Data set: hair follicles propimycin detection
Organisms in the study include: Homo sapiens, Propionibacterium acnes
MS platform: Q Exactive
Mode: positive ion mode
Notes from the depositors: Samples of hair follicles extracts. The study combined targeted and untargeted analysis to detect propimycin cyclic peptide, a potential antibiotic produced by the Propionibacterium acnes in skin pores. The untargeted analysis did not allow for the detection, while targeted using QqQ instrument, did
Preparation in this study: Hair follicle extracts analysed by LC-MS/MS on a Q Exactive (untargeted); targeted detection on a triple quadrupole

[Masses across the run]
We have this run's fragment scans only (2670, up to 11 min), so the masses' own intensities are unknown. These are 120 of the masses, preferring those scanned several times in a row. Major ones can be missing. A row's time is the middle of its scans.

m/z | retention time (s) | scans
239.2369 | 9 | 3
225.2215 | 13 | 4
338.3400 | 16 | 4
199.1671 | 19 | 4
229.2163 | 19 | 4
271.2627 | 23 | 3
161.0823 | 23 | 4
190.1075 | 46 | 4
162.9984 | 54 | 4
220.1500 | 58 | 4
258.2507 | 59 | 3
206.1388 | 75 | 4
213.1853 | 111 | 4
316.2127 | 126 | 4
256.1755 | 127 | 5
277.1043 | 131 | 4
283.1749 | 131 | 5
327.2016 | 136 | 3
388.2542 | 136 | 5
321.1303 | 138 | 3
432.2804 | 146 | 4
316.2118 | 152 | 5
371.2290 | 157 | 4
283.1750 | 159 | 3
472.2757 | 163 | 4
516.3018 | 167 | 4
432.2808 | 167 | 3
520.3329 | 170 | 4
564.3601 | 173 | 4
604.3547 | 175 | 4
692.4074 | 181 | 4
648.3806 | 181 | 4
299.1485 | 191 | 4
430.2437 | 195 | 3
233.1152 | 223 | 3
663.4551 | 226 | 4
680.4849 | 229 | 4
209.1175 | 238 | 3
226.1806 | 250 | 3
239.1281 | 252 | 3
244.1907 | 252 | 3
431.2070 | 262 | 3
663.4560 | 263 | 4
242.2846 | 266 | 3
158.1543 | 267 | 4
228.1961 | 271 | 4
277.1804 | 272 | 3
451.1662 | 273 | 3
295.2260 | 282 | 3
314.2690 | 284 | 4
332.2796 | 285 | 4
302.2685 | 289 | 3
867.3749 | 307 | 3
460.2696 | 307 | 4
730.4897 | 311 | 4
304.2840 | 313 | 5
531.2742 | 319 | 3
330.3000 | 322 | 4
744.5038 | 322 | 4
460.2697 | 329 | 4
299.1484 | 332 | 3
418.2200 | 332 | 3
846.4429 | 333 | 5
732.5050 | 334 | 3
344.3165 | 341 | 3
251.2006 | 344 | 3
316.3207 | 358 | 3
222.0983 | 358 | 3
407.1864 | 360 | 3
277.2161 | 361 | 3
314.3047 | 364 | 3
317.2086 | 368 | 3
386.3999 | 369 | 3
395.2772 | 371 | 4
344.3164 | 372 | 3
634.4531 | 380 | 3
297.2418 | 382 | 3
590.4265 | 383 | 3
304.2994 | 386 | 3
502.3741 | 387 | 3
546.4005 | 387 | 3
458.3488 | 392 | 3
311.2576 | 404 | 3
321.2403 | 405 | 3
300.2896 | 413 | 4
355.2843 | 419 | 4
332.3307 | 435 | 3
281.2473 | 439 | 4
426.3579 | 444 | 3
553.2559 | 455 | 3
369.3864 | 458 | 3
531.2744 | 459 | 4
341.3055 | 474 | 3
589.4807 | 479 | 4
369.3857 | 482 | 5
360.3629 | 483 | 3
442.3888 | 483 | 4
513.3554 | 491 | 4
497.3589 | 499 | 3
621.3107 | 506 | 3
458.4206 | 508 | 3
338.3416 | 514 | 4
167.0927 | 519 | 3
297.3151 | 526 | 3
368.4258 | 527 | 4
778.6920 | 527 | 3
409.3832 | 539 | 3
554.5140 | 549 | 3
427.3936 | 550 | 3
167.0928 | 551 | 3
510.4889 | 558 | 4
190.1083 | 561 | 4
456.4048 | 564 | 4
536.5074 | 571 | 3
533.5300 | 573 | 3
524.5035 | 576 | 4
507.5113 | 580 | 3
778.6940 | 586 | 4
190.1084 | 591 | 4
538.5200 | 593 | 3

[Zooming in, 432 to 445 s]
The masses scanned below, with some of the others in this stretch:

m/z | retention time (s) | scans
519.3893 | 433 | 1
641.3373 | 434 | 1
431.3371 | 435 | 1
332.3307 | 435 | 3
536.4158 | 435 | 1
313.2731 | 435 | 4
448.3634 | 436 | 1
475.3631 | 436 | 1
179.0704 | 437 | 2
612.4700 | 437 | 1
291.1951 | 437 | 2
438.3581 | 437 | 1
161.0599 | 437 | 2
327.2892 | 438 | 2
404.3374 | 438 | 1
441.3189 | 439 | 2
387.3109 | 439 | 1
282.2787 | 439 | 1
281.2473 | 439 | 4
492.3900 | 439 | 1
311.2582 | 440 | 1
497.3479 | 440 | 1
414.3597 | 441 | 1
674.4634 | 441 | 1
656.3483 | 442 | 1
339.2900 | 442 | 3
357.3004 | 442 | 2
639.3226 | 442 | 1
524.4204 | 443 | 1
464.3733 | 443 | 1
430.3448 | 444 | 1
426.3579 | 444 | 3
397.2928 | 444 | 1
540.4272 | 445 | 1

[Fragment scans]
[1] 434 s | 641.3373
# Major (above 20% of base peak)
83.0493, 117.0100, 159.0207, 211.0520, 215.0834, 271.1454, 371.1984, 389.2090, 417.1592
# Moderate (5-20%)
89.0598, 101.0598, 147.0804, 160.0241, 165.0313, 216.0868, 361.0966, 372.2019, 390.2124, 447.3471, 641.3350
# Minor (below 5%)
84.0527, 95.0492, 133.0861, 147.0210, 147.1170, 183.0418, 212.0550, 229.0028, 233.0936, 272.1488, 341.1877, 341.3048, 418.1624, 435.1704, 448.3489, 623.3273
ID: Ion C33H55O8P2+, likely [M+H]+ of C33H54O8P2; structure open. Confidence 0.89.
Possible structures for C33H54O8P2 [M+H]+ (probability):
- 49% CC(C)(C)c1ccc(OP(O)OCC(CO)(CO)COP(O)Oc2ccc(C(C)(C)C)cc2C(C)(C)C)c(C(C)(C)C)c1
- 16% CC(C)(C)c1cccc(C(C)(C)C)c1OP(O)OCC(CO)(CO)COP(O)Oc1c(C(C)(C)C)cccc1C(C)(C)C
- 35% none of these
Peak formulas, by exact mass:
- 641.3350 = C33H55O8P2+ (precursor)
- 447.3471 = C28H47O4+
- 417.1592 = C19H31O6P2+
- 371.1984 = C19H32O5P+
- 361.0966 = C15H23O6P2+
- 271.1454 = C14H24O3P+
- 229.0028 = C5H11O6P2+
- 215.0834 = C10H16O3P+
- 211.0520 = C10H12O3P+
- 183.0418 = C5H12O5P+
- 165.0313 = C5H10O4P+
- 159.0207 = C6H8O3P+
- 147.0804 = C10H11O+
- 101.0598 = C5H9O2+
- 83.0493 = C5H7O+

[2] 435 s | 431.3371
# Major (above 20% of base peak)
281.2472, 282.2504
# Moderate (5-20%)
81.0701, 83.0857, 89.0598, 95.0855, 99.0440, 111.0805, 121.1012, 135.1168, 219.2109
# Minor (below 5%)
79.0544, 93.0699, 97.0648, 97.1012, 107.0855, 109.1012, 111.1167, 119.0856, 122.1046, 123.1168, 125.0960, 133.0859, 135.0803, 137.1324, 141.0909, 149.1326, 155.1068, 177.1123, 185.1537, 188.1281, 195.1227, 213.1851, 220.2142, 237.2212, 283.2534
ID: Formula candidates: C24H47O6+ 0.52. Top candidate: [M+H]+ of C24H46O6. Under C24H47O6+: fragments: 281.2472 C18H33O2+, 219.2109 C16H27+, 213.1851 C13H25O2+, 119.0856 C9H11+, 111.0805 C7H11O+, 109.1012 C8H13+, 107.0855 C8H11+, 99.0440 C5H7O2+, 97.1012 C7H13+, 95.0855 C7H11+, 83.0857 C6H11+, 81.0701 C6H9+. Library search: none.

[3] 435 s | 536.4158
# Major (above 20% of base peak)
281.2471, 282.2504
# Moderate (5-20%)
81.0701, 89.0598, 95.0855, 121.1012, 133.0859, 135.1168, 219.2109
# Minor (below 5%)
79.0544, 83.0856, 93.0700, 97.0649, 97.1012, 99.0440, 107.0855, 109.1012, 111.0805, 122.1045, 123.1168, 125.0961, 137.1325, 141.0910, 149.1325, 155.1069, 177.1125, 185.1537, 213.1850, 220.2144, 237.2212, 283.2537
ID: Ion C28H58NO8+, likely [M+NH4]+ of C28H54O8; structure open. Confidence 0.81.
Possible structures for C28H54O8 [M+NH4]+ (probability):
- 20% CCCCCCC=CCCCCCCCC(=O)OCCOCCOCCOCCOCCOCCO (in silico)
- 80% none of these
Peak formulas, by exact mass:
- 281.2471 = C18H33O2+
- 219.2109 = C16H27+
- 111.0805 = C7H11O+
- 99.0440 = C5H7O2+
- 95.0855 = C7H11+
- 83.0856 = C6H11+
- 81.0701 = C6H9+

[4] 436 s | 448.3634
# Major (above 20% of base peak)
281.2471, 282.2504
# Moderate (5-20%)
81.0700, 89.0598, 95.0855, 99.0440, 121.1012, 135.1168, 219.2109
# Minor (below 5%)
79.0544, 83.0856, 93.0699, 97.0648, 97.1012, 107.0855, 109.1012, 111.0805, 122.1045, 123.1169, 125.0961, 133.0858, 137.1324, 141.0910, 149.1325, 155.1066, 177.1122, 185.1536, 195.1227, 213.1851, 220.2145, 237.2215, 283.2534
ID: Small ions: 95.0855 C7H11+, 89.0598 C4H9O2+, 81.0700 C6H9+. Formula candidates: C24H50NO6+ 0.14. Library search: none.

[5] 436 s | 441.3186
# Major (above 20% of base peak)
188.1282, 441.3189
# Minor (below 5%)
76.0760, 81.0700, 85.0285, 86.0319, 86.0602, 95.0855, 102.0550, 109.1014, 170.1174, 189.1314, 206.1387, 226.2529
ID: Small ions: 86.0602 C4H8NO+, 85.0285 C4H5O2+, 76.0760 C3H10NO+. No confident formula. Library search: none.

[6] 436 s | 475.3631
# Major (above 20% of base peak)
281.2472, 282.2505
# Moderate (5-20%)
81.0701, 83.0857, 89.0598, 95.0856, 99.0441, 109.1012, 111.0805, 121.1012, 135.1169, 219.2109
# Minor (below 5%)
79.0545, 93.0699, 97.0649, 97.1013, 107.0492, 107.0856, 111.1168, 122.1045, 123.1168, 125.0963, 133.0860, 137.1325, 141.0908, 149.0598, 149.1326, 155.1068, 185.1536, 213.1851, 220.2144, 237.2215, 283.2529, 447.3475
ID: Formula candidates: C26H51O7+ 0.66. Top candidate: [M+H]+ of C26H50O7. Under C26H51O7+: peaks explained: 281.2472 C18H33O2+, 219.2109 C16H27+, 213.1851 C13H25O2+, 111.0805 C7H11O+, 109.1012 C8H13+, 107.0856 C8H11+, 107.0492 C7H7O+, 99.0441 C5H7O2+, 97.1013 C7H13+, 95.0856 C7H11+, 83.0857 C6H11+, 81.0701 C6H9+. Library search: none.

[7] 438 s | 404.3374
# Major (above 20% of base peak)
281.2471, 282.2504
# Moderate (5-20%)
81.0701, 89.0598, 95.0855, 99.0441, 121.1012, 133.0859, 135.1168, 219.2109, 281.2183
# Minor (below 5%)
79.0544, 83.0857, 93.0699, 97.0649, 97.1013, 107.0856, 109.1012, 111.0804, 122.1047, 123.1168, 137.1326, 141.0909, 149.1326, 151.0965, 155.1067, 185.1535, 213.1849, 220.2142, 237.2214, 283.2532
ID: Best ion formula, uncertain: C22H46NO5+. This ion alone may not settle the call. Some main peaks are unassigned, so the spectrum may be mixed.

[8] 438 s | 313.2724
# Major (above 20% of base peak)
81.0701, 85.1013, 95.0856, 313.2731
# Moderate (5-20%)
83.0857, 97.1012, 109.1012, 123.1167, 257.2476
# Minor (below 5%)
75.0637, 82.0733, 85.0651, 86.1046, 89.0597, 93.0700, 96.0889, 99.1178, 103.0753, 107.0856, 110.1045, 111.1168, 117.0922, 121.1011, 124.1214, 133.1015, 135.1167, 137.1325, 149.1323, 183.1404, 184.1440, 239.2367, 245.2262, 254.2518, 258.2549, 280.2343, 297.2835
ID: A weak lead: MG 16:0, C19H38O4, [M+H-H2O]+. Confidence 0.52.
Peak formulas, by exact mass:
- 313.2731 = C19H37O3+ (precursor)
- 257.2476 = C16H33O2+ (loss of C3H4O)
- 245.2262 = C18H29+
- 239.2367 = C16H31O+ (loss of C3H6O2)
- 149.1323 = C11H17+
- 137.1325 = C10H17+
- 133.1015 = C10H13+
- 111.1168 = C8H15+
- 109.1012 = C8H13+
- 107.0856 = C8H11+
- 103.0753 = C5H11O2+
- 99.1178 = C7H15+
- 97.1012 = C7H13+
- 95.0856 = C7H11+
- 93.0700 = C7H9+
- 85.1013 = C6H13+
- 85.0651 = C5H9O+
- 83.0857 = C6H11+
- 81.0701 = C6H9+

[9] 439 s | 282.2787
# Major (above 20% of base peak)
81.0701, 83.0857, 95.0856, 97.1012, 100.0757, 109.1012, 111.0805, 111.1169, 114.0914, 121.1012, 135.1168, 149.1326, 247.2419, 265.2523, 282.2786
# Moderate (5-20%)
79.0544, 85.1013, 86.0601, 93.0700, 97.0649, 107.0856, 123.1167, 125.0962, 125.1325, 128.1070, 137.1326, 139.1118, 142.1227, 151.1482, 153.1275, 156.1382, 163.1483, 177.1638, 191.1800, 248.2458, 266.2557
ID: A weak lead: FA 18:1 amide, C18H35NO, [M+H]+. Confidence 0.52.
Peak formulas, by exact mass:
- 282.2786 = C18H36NO+ (precursor)
- 265.2523 = C18H33O+ (loss of NH3)
- 247.2419 = C18H31+ (loss of H2O + NH3)
- 156.1382 = C9H18NO+
- 153.1275 = C10H17O+
- 151.1482 = C11H19+
- 149.1326 = C11H17+
- 142.1227 = C8H16NO+
- 139.1118 = C9H15O+
- 137.1326 = C10H17+
- 128.1070 = C7H14NO+
- 125.1325 = C9H17+
- 125.0962 = C8H13O+
- 114.0914 = C6H12NO+
- 111.1169 = C8H15+
- 111.0805 = C7H11O+
- 109.1012 = C8H13+
- 107.0856 = C8H11+
- 100.0757 = C5H10NO+
- 97.1012 = C7H13+
- 97.0649 = C6H9O+
- 95.0856 = C7H11+
- 93.0700 = C7H9+
- 86.0601 = C4H8NO+
- 85.1013 = C6H13+
- 83.0857 = C6H11+
- 81.0701 = C6H9+
- 79.0544 = C6H7+

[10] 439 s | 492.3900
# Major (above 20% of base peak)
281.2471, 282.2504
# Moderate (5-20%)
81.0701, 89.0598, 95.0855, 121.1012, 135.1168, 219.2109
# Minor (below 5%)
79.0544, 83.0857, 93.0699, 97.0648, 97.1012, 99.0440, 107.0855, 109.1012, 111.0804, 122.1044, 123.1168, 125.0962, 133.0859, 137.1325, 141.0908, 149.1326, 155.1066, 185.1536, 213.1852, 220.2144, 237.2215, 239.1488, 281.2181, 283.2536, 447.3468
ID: Best ion formula, uncertain: C26H54NO7+. This ion alone may not settle the call. Some main peaks are unassigned, so the spectrum may be mixed.

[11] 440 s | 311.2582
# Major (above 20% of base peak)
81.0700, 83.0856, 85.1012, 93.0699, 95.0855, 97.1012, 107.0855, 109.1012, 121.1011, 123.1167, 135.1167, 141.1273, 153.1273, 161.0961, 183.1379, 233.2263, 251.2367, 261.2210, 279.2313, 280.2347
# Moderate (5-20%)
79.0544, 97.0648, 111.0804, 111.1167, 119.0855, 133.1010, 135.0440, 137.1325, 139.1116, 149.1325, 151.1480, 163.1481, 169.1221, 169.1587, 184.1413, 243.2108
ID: Likely the lipid FA 18:2;O methyl ester (C19H34O3, [M+H]+). Confidence 0.80.
Peak formulas, by exact mass:
- 279.2313 = C18H31O2+ (loss of CH4O)
- 261.2210 = C18H29O+
- 251.2367 = C17H31O+ (loss of C2H4O2)
- 243.2108 = C18H27+
- 233.2263 = C17H29+ (loss of C2H6O3)
- 183.1379 = C11H19O2+
- 169.1587 = C11H21O+
- 169.1221 = C10H17O2+
- 163.1481 = C12H19+
- 161.0961 = C11H13O+
- 153.1273 = C10H17O+
- 151.1480 = C11H19+
- 149.1325 = C11H17+
- 141.1273 = C9H17O+
- 139.1116 = C9H15O+
- 137.1325 = C10H17+
- 133.1010 = C10H13+
- 119.0855 = C9H11+
- 111.1167 = C8H15+
- 111.0804 = C7H11O+
- 109.1012 = C8H13+
- 107.0855 = C8H11+
- 97.1012 = C7H13+
- 97.0648 = C6H9O+
- 95.0855 = C7H11+
- 93.0699 = C7H9+
- 85.1012 = C6H13+
- 83.0856 = C6H11+
- 81.0700 = C6H9+
- 79.0544 = C6H7+

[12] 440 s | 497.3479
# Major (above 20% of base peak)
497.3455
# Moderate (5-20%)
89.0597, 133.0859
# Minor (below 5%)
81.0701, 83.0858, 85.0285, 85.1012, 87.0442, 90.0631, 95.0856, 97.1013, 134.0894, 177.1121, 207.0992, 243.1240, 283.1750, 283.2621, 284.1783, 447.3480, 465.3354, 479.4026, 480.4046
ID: Formula candidates: C28H49O7+ 0.50. Top candidate: [M+H]+ of C28H48O7. Under C28H49O7+: peaks explained: 283.2621 C18H35O2+, 283.1750 C12H27O7+, 243.1240 C12H19O5+, 97.1013 C7H13+, 95.0856 C7H11+, 87.0442 C4H7O2+, 85.1012 C6H13+, 85.0285 C4H5O2+, 83.0858 C6H11+, 81.0701 C6H9+. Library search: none.

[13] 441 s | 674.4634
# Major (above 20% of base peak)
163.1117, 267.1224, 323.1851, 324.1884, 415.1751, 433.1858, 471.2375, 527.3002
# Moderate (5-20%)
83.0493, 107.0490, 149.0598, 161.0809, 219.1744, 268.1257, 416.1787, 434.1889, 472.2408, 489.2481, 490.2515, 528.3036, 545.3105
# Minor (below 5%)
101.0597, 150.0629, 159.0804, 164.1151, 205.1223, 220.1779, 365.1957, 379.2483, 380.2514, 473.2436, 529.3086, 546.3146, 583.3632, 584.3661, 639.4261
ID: [M+NH4]+ of C39H60O8, probably CC(C)(C)c1cc(CCC(=O)OCC(CO)(CO)COC(=O)CCc2cc(C(C)(C)C)c(O)c(C(C)(C)C)c2)cc(C(C)(C)C)c1O. Confidence 0.76.
Possible structures for C39H60O8 [M+NH4]+ (probability):
- 76% CC(C)(C)c1cc(CCC(=O)OCC(CO)(CO)COC(=O)CCc2cc(C(C)(C)C)c(O)c(C(C)(C)C)c2)cc(C(C)(C)C)c1O
- 24% none of these
Peak formulas, by exact mass:
- 545.3105 = C31H45O8+
- 489.2481 = C27H37O8+
- 433.1858 = C23H29O8+
- 379.2483 = C22H35O5+
- 323.1851 = C18H27O5+
- 267.1224 = C14H19O5+
- 219.1744 = C15H23O+ from *Cc1cc(C(C)(C)C)c(O)c(C(C)(C)C)c1
- 163.1117 = C11H15O+
- 161.0809 = C7H13O4+
- 149.0598 = C9H9O2+
- 107.0490 = C7H7O+ hydroxybenzyl
- 101.0597 = C5H9O2+
- 83.0493 = C5H7O+

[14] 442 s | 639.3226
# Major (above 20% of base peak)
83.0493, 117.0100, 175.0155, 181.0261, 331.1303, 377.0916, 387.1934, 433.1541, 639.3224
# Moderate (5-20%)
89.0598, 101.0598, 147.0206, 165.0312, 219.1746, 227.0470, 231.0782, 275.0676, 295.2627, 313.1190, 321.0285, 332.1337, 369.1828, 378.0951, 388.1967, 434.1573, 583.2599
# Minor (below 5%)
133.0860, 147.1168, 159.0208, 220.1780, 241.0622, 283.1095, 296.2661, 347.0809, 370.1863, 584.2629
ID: Neutral losses: C4H8 to 583.2599. Small ions: 89.0598 C4H9O2+, 83.0493 C5H7O+. No confident formula. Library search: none.

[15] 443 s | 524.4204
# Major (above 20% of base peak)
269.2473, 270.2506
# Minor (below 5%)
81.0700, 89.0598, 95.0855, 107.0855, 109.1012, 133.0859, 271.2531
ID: Formula candidates: C33H54N3O2+ 0.25. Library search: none.

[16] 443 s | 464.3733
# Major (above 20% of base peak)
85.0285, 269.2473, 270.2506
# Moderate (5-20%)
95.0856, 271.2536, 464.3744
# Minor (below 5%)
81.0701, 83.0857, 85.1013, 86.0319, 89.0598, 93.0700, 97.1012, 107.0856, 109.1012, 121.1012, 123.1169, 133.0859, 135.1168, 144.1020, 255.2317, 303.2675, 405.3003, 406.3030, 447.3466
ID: Best ion formula, uncertain: C28H50NO4+. Confidence 0.82.
Peak formulas, by exact mass:
- 464.3744 = C28H50NO4+ (precursor)
- 269.2473 = C17H33O2+
- 95.0856 = C7H11+
- 85.0285 = C4H5O2+

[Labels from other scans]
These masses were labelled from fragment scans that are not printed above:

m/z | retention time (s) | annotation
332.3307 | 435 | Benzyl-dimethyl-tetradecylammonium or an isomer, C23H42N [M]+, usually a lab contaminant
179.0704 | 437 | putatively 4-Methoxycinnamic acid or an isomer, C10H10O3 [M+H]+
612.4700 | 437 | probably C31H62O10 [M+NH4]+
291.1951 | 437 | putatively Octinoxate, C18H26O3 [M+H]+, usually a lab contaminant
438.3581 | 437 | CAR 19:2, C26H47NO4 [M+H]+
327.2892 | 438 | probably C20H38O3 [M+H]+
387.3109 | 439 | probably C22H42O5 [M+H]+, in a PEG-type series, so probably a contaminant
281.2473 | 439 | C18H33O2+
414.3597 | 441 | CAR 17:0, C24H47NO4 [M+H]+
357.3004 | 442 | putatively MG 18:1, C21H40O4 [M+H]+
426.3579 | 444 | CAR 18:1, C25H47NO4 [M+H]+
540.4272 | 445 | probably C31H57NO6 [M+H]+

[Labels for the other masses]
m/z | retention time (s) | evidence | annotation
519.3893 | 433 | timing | probably [M+H]+ of the molecule that gives 536.4158 (C28H54O8), in a PEG-type series, so probably a contaminant
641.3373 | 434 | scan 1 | probably C33H54O8P2 [M+H]+
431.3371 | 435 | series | likely an ethoxylated polymer, one of a series 44.026 Da apart in neutral mass
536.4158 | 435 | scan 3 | probably C28H54O8 [M+NH4]+, in a PEG-type series, so probably a contaminant
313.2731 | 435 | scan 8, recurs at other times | tentatively MG 16:0, C19H38O4 [M+H-H2O]+ (perhaps background, or a peak's tail)
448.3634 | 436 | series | likely an ethoxylated polymer, one of a series 44.026 Da apart in neutral mass
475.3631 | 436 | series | likely an ethoxylated polymer, one of a series 44.026 Da apart in neutral mass
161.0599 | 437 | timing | probably [M+H-H2O]+ of the molecule that gives 179.0704 (putatively 4-Methoxycinnamic acid or an isomer)
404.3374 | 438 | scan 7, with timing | probably [M+NH4]+ of the molecule that gives 387.3109 (C22H42O5), in a PEG-type series, so probably a contaminant
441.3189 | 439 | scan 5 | not assigned
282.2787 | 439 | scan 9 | tentatively FA 18:1 amide, C18H35NO [M+H]+, usually a lab contaminant
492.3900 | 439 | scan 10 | tentatively C26H54NO7+ (the spectrum may be mixed), in a PEG-type series, so probably a contaminant
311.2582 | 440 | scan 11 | likely FA 18:2;O methyl ester, C19H34O3 [M+H]+
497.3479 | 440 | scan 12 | not assigned
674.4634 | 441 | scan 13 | likely CC(C)(C)c1cc(CCC(=O)OCC(CO)(CO)COC(=O)CCc2cc(C(C)(C)C)c(O)c(C(C)(C)C)c2)cc(C(C)(C)C)c1O, C39H60O8 [M+NH4]+, usually a lab contaminant
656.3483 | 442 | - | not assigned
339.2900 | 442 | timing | probably [M+H-H2O]+ of the molecule that gives 357.3004 (putatively MG 18:1)
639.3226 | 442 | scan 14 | not assigned
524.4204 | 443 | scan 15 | not assigned
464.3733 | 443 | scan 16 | tentatively C28H50NO4+
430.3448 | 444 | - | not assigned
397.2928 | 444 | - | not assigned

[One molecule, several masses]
- At 435 s, 2 masses probably come from one molecule, C28H54O8, in a PEG-type series, so probably a contaminant: 536.4158 [M+NH4]+ and 519.3893 [M+H]+.
- At 437 s, 2 masses probably come from one molecule, putatively 4-Methoxycinnamic acid or an isomer (C10H10O3): 179.0704 [M+H]+ and 161.0599 [M+H-H2O]+.
- At 439 s, 2 masses probably come from one molecule, C22H42O5, in a PEG-type series, so probably a contaminant: 387.3109 [M+H]+ and 404.3374 [M+NH4]+.
- At 442 s, 2 masses probably come from one molecule, putatively MG 18:1 (C21H40O4): 357.3004 [M+H]+ and 339.2900 [M+H-H2O]+.